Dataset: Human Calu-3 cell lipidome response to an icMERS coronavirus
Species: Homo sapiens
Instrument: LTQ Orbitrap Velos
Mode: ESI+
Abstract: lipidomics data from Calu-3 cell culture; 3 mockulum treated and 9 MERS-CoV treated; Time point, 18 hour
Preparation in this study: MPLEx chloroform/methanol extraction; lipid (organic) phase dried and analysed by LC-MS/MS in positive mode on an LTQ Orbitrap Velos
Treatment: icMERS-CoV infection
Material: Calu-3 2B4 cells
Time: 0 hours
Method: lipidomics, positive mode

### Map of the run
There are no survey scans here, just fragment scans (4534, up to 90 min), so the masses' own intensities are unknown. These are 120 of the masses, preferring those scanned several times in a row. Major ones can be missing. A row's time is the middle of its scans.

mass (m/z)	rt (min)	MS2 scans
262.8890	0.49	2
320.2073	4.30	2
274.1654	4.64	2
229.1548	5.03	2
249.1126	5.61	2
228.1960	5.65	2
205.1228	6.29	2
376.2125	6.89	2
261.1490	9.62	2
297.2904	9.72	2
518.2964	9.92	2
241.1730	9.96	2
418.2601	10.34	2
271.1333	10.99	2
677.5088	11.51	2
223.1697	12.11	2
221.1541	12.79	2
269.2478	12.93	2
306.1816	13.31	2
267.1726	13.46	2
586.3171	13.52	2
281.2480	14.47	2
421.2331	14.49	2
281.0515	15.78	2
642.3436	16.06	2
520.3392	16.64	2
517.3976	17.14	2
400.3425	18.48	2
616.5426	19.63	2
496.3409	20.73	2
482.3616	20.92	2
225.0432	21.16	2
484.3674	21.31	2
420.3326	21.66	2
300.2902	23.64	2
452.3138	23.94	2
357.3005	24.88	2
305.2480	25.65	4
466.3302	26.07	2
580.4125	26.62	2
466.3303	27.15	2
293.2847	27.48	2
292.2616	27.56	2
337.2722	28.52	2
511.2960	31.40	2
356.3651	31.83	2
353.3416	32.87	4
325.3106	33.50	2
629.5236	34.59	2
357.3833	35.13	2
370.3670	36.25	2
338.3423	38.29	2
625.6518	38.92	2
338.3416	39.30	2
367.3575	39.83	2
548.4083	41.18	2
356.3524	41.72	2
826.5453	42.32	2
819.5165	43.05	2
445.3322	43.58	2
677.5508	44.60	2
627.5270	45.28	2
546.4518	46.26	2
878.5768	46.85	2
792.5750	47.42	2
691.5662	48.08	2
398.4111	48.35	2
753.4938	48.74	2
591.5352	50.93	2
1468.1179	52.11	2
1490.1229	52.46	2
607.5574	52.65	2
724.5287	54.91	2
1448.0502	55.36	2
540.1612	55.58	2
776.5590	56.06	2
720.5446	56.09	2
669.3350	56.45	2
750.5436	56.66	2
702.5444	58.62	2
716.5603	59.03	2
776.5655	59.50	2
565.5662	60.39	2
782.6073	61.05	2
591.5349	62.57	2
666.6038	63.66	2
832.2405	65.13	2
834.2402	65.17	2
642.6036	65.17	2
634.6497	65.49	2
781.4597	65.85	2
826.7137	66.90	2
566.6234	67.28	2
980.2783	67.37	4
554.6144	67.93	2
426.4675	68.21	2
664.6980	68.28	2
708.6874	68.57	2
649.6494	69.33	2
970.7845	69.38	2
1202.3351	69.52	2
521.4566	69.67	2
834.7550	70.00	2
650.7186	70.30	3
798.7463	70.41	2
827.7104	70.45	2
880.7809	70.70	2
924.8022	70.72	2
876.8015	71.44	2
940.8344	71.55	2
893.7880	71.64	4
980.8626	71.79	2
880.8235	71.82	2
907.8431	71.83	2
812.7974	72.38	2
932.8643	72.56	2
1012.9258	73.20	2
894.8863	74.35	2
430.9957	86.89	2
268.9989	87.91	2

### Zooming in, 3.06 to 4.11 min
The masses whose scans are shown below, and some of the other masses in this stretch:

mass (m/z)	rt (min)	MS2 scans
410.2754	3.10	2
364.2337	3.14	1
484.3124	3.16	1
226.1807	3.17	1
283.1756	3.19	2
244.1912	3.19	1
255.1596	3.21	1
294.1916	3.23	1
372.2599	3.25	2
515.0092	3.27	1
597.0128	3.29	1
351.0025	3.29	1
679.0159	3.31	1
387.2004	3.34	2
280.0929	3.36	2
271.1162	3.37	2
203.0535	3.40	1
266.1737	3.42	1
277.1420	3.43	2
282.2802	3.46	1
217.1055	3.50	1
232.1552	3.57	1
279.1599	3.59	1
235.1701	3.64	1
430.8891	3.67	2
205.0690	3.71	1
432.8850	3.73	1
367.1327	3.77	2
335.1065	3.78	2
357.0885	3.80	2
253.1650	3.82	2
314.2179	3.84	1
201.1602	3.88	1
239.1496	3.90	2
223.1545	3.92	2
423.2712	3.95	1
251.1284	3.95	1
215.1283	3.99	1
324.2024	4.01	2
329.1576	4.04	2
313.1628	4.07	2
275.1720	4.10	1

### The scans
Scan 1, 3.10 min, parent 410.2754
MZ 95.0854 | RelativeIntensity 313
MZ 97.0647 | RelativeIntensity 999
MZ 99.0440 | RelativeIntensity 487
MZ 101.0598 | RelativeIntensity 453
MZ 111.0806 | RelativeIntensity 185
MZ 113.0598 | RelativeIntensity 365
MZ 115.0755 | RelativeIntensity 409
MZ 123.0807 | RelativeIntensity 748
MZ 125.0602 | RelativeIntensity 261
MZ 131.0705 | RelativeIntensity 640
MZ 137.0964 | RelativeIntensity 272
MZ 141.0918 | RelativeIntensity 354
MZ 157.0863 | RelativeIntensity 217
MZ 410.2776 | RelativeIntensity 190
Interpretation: C19H40NO8+; most likely C19H36O8 as [M+NH4]+. No structure assigned.
Assigned peaks: 410.2776 = precursor | 157.0863 = C8H13O3+ | 141.0918 = C8H13O2+ | 137.0964 = C9H13O+ | 131.0705 = C6H11O3+ | 125.0602 = C7H9O2+ | 123.0807 = C8H11O+ | 115.0755 = C6H11O2+ | 113.0598 = C6H9O2+ | 111.0806 = C7H11O+ | 101.0598 = C5H9O2+ | 99.0440 = C5H7O2+ | 97.0647 = C6H9O+ | 95.0854 = C7H11+

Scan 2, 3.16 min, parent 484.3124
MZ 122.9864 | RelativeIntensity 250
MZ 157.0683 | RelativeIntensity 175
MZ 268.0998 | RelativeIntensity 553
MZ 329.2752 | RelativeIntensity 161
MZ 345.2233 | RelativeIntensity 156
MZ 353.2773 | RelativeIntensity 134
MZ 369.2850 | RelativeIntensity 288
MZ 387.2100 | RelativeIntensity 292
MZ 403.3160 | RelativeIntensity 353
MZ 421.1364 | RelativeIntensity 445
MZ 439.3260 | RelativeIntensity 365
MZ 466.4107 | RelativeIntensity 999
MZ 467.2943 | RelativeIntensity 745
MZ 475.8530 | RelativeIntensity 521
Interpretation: Ion formula probably C22H46NO10+. This scan alone may not settle the call. Some main peaks are unassigned, so the spectrum may be mixed.

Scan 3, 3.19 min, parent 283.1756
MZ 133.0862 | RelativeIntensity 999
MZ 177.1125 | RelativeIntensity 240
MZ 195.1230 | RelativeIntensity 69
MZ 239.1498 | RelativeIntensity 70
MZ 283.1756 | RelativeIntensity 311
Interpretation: Hexaethylene glycol, OCCOCCOCCOCCOCCOCCO; C12H26O7, [M+H]+. No standard was run. Likely class: Organooxygen compounds.
Structure candidates for C12H26O7 [M+H]+, most likely first: Hexaethylene glycol, OCCOCCOCCOCCOCCOCCO, p=0.96 | other, p=0.04
Assigned peaks: 283.1756 = precursor | 239.1498 = C10H23O6+ (C2H4O lost) | 195.1230 = C8H19O5+ (*OCCOCCOCCOCCO) | 177.1125 = C8H17O4+ (*CCOCCOCCOCCO) | 133.0862 = C6H13O3+ (*CCOCCOCCO)

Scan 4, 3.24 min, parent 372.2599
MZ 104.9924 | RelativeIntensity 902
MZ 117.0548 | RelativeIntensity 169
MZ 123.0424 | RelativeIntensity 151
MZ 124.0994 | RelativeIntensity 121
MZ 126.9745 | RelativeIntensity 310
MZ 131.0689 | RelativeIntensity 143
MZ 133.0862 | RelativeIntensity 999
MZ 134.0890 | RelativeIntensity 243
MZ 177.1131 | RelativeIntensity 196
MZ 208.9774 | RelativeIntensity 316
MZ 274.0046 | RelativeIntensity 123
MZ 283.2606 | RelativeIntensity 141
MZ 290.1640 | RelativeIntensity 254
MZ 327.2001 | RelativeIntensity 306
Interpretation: Small ions: 133.0862 C6H13O3+, 117.0548 C5H9O3+.

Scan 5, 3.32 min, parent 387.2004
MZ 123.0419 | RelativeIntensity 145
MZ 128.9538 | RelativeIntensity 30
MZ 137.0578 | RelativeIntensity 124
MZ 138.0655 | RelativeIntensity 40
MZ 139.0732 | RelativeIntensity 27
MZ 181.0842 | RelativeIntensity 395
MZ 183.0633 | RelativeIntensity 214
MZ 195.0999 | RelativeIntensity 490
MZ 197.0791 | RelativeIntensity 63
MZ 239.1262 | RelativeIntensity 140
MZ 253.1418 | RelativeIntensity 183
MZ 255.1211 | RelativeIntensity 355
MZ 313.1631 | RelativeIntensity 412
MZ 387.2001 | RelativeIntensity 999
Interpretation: C17H32NaO8+; most likely C17H32O8 as [M+Na]+. No structure assigned.
Assigned peaks: 387.2001 = precursor | 313.1631 = C14H26NaO6+ (C3H6O2 lost) | 255.1211 = C11H20NaO5+ | 253.1418 = C12H22NaO4+ | 239.1262 = C11H20NaO4+ | 197.0791 = C8H14NaO4+ | 195.0999 = C9H16NaO3+ | 183.0633 = C7H12NaO4+ | 181.0842 = C8H14NaO3+ | 139.0732 = C6H12NaO2+ | 137.0578 = C6H10NaO2+ | 123.0419 = C5H8NaO2+

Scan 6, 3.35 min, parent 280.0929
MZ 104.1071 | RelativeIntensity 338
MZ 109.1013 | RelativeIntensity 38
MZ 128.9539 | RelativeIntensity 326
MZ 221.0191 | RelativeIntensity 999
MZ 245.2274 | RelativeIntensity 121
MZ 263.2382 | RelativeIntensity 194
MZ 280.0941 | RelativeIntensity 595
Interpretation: [M+Na]+ of C8H20NO6P: Glycero-3-phosphocholine, C[N+](C)(C)CCOP(=O)([O-])OCC(O)CO, or an isomer much like it. Likely class: Glycerophospholipids.
Structure candidates for C8H20NO6P [M+Na]+, most likely first: Glycero-3-phosphocholine, C[N+](C)(C)CCOP(=O)([O-])OCC(O)CO, p=0.42 | beta-glycerylphosphocholine, C[N+](C)(C)CCOP(=O)([O-])OC(CO)CO, p=0.15 | other, p=0.43
Assigned peaks: 280.0941 = precursor | 221.0191 = C5H11NaO6P+ (C3H9N lost) | 104.1071 = C5H14NO+

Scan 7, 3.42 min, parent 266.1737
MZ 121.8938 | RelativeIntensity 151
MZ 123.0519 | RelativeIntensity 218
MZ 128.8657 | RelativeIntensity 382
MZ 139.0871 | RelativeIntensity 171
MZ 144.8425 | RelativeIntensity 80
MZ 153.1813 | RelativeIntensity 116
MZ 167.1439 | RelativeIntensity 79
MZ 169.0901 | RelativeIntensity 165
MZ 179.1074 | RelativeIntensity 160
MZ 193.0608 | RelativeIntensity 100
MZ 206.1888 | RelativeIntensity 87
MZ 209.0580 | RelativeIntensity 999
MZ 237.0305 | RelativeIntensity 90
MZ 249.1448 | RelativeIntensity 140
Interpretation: Small ions: 167.1439 C11H19O+.

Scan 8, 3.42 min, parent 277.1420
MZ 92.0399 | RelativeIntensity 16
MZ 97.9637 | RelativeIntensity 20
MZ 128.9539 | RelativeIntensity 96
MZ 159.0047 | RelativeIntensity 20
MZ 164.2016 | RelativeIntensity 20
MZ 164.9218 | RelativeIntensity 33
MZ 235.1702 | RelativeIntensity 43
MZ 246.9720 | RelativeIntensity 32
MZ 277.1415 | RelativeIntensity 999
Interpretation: Ion formula C14H22NaO4+; adduct and structure open. This ion alone may not settle the call.

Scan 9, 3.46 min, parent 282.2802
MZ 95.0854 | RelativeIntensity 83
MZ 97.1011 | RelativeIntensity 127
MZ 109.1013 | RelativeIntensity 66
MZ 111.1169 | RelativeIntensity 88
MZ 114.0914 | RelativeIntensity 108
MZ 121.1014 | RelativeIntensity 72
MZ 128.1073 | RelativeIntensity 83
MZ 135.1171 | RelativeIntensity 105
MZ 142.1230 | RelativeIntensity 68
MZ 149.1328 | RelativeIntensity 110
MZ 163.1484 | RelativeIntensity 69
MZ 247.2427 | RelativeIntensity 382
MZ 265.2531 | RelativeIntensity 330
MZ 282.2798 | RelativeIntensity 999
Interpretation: FA 18:1 amide, C18H35NO, [M+H]+ (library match). The chain is known only by its carbons and double bonds.
Assigned peaks: 282.2798 = precursor | 265.2531 = C18H33O+ (NH3 lost) | 247.2427 = C18H31+ (H2O + NH3 lost) | 149.1328 = C11H17+ | 142.1230 = C8H16NO+ | 135.1171 = C10H15+ | 128.1073 = C7H14NO+ | 121.1014 = C9H13+ | 114.0914 = C6H12NO+ | 111.1169 = C8H15+ | 109.1013 = C8H13+ | 97.1011 = C7H13+ | 95.0854 = C7H11+

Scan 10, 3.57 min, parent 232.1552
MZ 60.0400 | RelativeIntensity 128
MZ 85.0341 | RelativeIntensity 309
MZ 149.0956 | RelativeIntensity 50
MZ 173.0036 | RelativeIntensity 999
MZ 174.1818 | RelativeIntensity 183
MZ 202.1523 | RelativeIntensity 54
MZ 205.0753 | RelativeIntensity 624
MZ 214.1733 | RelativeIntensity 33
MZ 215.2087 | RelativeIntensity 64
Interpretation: Ion formula probably C11H22NO4+. This scan alone may not settle the call. Some main peaks are unassigned, so the spectrum may be mixed.

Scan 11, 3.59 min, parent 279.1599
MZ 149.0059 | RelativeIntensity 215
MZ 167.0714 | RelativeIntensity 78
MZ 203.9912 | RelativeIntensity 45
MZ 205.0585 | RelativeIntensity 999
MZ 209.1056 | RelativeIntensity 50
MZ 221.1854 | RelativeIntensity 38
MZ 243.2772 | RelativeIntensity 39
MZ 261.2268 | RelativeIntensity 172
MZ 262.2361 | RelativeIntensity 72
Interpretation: Ion formula probably C16H23O4+. This scan alone may not settle the call. Some main peaks are unassigned, so the spectrum may be mixed.

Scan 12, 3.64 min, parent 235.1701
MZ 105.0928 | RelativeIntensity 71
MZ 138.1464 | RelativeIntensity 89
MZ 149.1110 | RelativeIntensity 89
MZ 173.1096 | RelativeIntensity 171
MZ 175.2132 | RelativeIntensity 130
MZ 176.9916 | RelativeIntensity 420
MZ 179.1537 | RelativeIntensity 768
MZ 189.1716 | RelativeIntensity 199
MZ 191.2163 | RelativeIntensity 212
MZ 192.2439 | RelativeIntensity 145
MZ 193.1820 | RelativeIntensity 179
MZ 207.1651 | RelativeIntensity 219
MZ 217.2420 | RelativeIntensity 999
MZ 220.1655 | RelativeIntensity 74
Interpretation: Ion formula probably C15H23O2+. This scan alone may not settle the call. Some main peaks are unassigned, so the spectrum may be mixed.

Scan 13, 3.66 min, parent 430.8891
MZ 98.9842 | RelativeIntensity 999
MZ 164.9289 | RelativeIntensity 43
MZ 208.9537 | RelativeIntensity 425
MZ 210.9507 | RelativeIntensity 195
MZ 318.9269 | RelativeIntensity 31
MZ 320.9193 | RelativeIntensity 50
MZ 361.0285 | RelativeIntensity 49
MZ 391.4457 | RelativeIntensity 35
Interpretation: Reads as inorganic or metal-containing ion.

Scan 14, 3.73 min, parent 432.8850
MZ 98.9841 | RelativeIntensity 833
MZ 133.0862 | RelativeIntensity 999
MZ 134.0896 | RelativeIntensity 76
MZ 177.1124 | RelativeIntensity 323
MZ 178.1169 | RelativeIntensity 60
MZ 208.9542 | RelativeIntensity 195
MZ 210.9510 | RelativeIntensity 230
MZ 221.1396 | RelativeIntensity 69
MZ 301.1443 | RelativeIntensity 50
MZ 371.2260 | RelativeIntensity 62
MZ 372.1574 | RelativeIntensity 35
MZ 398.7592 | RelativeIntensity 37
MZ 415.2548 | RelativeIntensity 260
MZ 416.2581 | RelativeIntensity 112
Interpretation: Reads as inorganic or metal-containing ion. This scan alone may not settle the call.

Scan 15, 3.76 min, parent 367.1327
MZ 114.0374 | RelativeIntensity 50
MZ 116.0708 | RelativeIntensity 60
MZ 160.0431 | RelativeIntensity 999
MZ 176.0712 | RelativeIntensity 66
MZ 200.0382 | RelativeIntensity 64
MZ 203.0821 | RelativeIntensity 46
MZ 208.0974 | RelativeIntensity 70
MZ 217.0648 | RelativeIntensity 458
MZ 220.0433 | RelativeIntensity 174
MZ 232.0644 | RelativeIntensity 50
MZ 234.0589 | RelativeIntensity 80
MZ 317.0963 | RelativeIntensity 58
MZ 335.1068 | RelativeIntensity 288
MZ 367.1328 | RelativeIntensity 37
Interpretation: Likely COC(=O)C(NC(=O)Cc1ccccc1)C1NC(C(=O)O)C(C)(C)S1 (C17H22N2O5S, [M+H]+). Likely class: Carboxylic acids and derivatives.
Structure candidates for C17H22N2O5S [M+H]+, most likely first: COC(=O)C(NC(=O)Cc1ccccc1)C1NC(C(=O)O)C(C)(C)S1, p=0.72 | other, p=0.28
Assigned peaks: 367.1328 = precursor | 335.1068 = C16H19N2O4S+ (CH4O lost) | 317.0963 = C16H17N2O3S+ | 234.0589 = C12H12NO2S+ | 232.0644 = C9H14NO4S+ (*C(C(=O)OC)C1NC(C(=O)O)C(C)(C)S1) | 220.0433 = C11H10NO2S+ | 208.0974 = C11H14NO3+ (*C(NC(=O)Cc1ccccc1)C(=O)OC) | 203.0821 = C11H11N2O2+ | 200.0382 = C8H10NO3S+ | 176.0712 = C10H10NO2+ | 160.0431 = C6H10NO2S+ (*C1NC(C(=O)O)C(C)(C)S1) | 116.0708 = C5H10NO2+ | 114.0374 = C5H8NS+

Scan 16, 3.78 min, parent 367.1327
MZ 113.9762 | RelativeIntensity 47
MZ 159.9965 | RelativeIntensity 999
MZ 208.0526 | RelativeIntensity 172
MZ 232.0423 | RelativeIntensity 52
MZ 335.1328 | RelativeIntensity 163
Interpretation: Ion formula C17H23N2O5S+; adduct and structure open. This scan alone may not settle the call.

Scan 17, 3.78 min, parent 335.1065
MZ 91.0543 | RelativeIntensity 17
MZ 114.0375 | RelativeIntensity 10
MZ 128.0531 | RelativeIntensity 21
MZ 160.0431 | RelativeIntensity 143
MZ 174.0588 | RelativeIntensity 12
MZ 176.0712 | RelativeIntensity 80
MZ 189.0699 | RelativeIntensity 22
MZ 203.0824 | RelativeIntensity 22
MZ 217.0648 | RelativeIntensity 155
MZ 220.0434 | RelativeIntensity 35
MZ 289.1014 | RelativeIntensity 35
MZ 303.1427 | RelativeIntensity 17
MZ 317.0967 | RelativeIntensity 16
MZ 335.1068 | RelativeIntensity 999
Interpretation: [M+H]+ of C16H18N2O4S. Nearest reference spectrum Penicillin G, CC1(C)SC2C(N=C(O)Cc3ccccc3)C(=O)N2C1C(=O)O; the fit is partial, so an isomer is as likely. Class: Organic acids and derivatives > Carboxylic acids and derivatives.
Assigned peaks: 335.1068 = precursor | 317.0967 = C16H17N2O3S+ (H2O lost) | 289.1014 = C15H17N2O2S+ (CH2O2 lost) | 220.0434 = C11H10NO2S+ | 217.0648 = C8H13N2O3S+ | 203.0824 = C11H11N2O2+ | 176.0712 = C10H10NO2+ | 174.0588 = C7H12NO2S+ | 160.0431 = C6H10NO2S+ | 128.0531 = C6H10NS+ | 114.0375 = C5H8NS+ | 91.0543 = C7H7+

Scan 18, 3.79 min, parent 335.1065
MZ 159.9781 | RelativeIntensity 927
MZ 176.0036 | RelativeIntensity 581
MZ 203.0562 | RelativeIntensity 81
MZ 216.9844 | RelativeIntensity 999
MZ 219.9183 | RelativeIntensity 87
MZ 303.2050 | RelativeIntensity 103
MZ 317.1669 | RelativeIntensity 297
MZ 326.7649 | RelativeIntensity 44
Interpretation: Ion formula C16H19N2O4S+; adduct and structure open. This scan alone may not settle the call.

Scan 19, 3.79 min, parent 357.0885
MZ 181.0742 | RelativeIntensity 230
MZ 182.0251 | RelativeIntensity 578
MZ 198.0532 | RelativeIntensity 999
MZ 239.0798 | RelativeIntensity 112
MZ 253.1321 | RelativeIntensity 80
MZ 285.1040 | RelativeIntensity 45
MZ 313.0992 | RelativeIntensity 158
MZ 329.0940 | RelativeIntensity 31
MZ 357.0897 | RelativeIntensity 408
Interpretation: Elutes with scan 17, and the two masses fit one molecule, C16H18N2O4S, as [M+H]+ there and [M+Na]+ here. [M+Na]+ of C16H18N2O4S; probably Penicillin G, CC1(C)SC2C(NC(=O)Cc3ccccc3)C(=O)N2C1C(=O)O or a near isomer. Likely class: Peptidomimetics.
Assigned peaks: 357.0897 = precursor | 313.0992 = C15H18N2NaO2S+ (CO2 lost) | 285.1040 = C14H18N2NaOS+ (C2O3 lost) | 253.1321 = C14H18N2NaO+ | 239.0798 = C12H12N2NaO2+ | 198.0532 = C10H9NNaO2+ | 182.0251 = C6H9NNaO2S+ | 181.0742 = C10H10N2Na+

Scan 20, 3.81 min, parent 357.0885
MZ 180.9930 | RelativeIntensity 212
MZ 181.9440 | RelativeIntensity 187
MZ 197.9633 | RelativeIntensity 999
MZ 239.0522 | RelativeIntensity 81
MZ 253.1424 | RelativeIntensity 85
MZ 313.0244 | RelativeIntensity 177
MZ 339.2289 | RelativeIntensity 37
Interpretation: Elutes with scan 17, and together they fit one molecule, C16H18N2O4S, as [M+H]+ there and [M+Na]+ here. The ion is then C16H18N2NaO4S+.

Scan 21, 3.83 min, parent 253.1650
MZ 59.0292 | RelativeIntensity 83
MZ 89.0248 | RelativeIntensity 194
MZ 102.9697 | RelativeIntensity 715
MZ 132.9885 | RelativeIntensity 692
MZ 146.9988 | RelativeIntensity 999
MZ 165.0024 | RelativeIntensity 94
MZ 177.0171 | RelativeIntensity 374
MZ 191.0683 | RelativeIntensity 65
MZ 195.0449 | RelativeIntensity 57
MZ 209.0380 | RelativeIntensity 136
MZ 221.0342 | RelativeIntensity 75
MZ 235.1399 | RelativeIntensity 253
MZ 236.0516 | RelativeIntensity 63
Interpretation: Ion formula C11H25O6+; adduct and structure open. This scan alone may not settle the call. Some main peaks are unassigned, so the spectrum may be mixed.

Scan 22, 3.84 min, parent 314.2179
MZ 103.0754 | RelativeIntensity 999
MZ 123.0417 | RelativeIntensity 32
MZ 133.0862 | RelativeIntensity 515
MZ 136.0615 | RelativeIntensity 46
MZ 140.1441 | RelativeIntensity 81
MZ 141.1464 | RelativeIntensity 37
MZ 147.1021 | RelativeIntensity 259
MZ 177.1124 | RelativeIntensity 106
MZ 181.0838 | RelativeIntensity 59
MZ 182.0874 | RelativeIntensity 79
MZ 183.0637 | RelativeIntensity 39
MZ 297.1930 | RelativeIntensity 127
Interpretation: Tentatively hexaethylene glycol monomethyl ether, COCCOCCOCCOCCOCCOCCO (C13H28O7, [M+NH4]+).
Structure candidates for C13H28O7 [M+NH4]+, most likely first: hexaethylene glycol monomethyl ether, COCCOCCOCCOCCOCCOCCO, p=0.67 | other, p=0.33
Assigned peaks: 147.1021 = C7H15O3+ | 133.0862 = C6H13O3+ | 103.0754 = C5H11O2+

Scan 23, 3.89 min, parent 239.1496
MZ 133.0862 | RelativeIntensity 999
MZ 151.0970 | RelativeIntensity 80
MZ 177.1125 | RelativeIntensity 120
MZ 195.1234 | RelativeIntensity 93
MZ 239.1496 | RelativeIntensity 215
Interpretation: [M+H]+ of C10H22O6: pentaethylene glycol, OCCOCCOCCOCCOCCO, or an isomer much like it. Likely class: Organooxygen compounds.
Structure candidates for C10H22O6 [M+H]+, most likely first: pentaethylene glycol, OCCOCCOCCOCCOCCO, p=0.47 | other, p=0.53
Assigned peaks: 239.1496 = precursor | 195.1234 = C8H19O5+ (C2H4O lost) | 177.1125 = C8H17O4+ (C2H6O2 lost) | 151.0970 = C6H15O4+ (C4H8O2 lost) | 133.0862 = C6H13O3+

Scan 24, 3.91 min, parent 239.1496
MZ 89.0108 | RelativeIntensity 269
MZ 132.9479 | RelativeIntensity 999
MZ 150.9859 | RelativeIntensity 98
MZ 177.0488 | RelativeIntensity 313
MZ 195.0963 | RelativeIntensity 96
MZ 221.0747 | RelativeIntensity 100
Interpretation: Ion formula C10H23O6+; adduct and structure open. This scan alone may not settle the call. Some main peaks are unassigned, so the spectrum may be mixed.

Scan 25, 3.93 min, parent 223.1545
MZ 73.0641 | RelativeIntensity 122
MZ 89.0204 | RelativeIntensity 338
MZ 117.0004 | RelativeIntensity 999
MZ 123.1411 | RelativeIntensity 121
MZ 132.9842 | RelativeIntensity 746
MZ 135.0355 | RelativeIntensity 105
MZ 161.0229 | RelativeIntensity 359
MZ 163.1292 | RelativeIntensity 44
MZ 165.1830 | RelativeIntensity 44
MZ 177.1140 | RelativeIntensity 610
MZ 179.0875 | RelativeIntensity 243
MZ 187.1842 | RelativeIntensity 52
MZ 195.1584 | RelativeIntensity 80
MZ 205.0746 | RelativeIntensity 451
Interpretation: Ion formula C10H23O5+; adduct and structure open. This scan alone may not settle the call. Some main peaks are unassigned, so the spectrum may be mixed.

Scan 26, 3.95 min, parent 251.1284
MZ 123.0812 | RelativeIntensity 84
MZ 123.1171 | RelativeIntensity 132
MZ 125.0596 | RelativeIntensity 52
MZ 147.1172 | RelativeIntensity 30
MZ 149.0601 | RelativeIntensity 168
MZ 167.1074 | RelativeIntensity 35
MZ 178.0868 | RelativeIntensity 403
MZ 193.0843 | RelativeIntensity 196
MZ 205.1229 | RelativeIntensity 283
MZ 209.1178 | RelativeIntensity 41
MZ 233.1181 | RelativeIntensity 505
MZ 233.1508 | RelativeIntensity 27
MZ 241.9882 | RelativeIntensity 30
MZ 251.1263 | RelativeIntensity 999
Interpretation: Losses from the precursor: H2O to 233.1181, CH2O2 to 205.1229. Small ions: 167.1074 C10H15O2+, 147.1172 C11H15+, 123.1171 C9H15+, 123.0812 C8H11O+.

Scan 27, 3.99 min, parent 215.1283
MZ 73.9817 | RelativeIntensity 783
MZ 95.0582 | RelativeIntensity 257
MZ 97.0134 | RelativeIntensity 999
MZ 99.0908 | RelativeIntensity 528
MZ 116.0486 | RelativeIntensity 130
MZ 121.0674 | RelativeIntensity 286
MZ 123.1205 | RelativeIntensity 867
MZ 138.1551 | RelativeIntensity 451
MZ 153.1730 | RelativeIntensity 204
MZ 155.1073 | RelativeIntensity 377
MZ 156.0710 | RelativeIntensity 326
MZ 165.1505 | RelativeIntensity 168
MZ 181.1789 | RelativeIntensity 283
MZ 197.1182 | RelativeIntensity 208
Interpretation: Losses from the precursor: H2O to 197.1182, C2H4O2 to 155.1073. Small ions: 155.1073 C9H15O2+.

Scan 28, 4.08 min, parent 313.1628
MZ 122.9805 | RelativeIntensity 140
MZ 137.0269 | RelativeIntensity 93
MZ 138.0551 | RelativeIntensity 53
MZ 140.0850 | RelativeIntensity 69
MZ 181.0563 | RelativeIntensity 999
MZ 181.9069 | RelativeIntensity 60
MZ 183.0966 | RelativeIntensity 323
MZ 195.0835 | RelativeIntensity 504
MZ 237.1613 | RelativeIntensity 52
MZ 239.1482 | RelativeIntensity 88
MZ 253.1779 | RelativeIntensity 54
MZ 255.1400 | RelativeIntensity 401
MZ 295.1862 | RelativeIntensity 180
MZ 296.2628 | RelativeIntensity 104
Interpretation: Ion formula probably C14H26NaO6+. This scan alone may not settle the call. Some main peaks are unassigned, so the spectrum may be mixed.

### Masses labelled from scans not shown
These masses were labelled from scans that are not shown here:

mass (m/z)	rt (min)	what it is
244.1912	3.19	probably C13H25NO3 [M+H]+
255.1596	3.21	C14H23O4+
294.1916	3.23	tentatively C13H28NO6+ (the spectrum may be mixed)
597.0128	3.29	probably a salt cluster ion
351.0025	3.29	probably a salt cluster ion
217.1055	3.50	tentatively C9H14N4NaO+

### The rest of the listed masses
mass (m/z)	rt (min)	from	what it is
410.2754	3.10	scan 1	probably C19H36O8 [M+NH4]+
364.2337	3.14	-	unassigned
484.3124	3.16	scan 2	tentatively C22H46NO10+ (the spectrum may be mixed)
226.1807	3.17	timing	probably [M+H-H2O]+ of the molecule that gives 244.1912 (C13H25NO3)
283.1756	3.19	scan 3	Hexaethylene glycol, C12H26O7 [M+H]+, usually a lab contaminant
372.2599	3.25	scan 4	unassigned
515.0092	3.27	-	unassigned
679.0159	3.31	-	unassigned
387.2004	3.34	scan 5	probably C17H32O8 [M+Na]+
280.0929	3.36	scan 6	Glycero-3-phosphocholine or an isomer, C8H20NO6P [M+Na]+
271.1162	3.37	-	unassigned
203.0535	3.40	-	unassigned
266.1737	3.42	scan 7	unassigned
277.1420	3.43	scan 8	probably C14H22NaO4+
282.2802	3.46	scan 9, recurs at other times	putatively FA 18:1 amide, C18H35NO [M+H]+, usually a lab contaminant (perhaps background, or a peak's tail)
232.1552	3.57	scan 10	tentatively C11H22NO4+ (the spectrum may be mixed)
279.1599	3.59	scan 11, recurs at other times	tentatively C16H23O4+ (the spectrum may be mixed) (perhaps background, or a peak's tail)
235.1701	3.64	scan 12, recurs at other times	tentatively C15H23O2+ (the spectrum may be mixed) (perhaps background, or a peak's tail)
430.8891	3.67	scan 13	probably an inorganic or metal-containing ion
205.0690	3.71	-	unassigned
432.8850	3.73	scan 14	probably an inorganic or metal-containing ion
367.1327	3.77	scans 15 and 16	likely COC(=O)C(NC(=O)Cc1ccccc1)C1NC(C(=O)O)C(C)(C)S1, C17H22N2O5S [M+H]+
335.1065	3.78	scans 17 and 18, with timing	probably [M+H]+ of the molecule that gives 357.0885 (likely Penicillin G or an isomer)
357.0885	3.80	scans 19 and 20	likely Penicillin G or an isomer, C16H18N2O4S [M+Na]+
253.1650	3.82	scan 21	probably C11H25O6+ (the spectrum may be mixed)
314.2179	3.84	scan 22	tentatively hexaethylene glycol monomethyl ether, C13H28O7 [M+NH4]+, usually a lab contaminant
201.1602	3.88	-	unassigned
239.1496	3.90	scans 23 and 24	pentaethylene glycol or an isomer, C10H22O6 [M+H]+, usually a lab contaminant
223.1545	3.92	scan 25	probably C10H23O5+ (the spectrum may be mixed)
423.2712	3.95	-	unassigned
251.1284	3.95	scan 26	unassigned
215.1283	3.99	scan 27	unassigned
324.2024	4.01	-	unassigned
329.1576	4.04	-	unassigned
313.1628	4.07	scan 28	tentatively C14H26NaO6+ (the spectrum may be mixed)
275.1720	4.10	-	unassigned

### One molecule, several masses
- At 3.19 min, 2 masses probably come from one molecule, C13H25NO3: 244.1912 [M+H]+ and 226.1807 [M+H-H2O]+.
- At 3.80 min, 2 masses probably come from one molecule, likely Penicillin G or an isomer (C16H18N2O4S): 357.0885 [M+Na]+ and 335.1065 [M+H]+.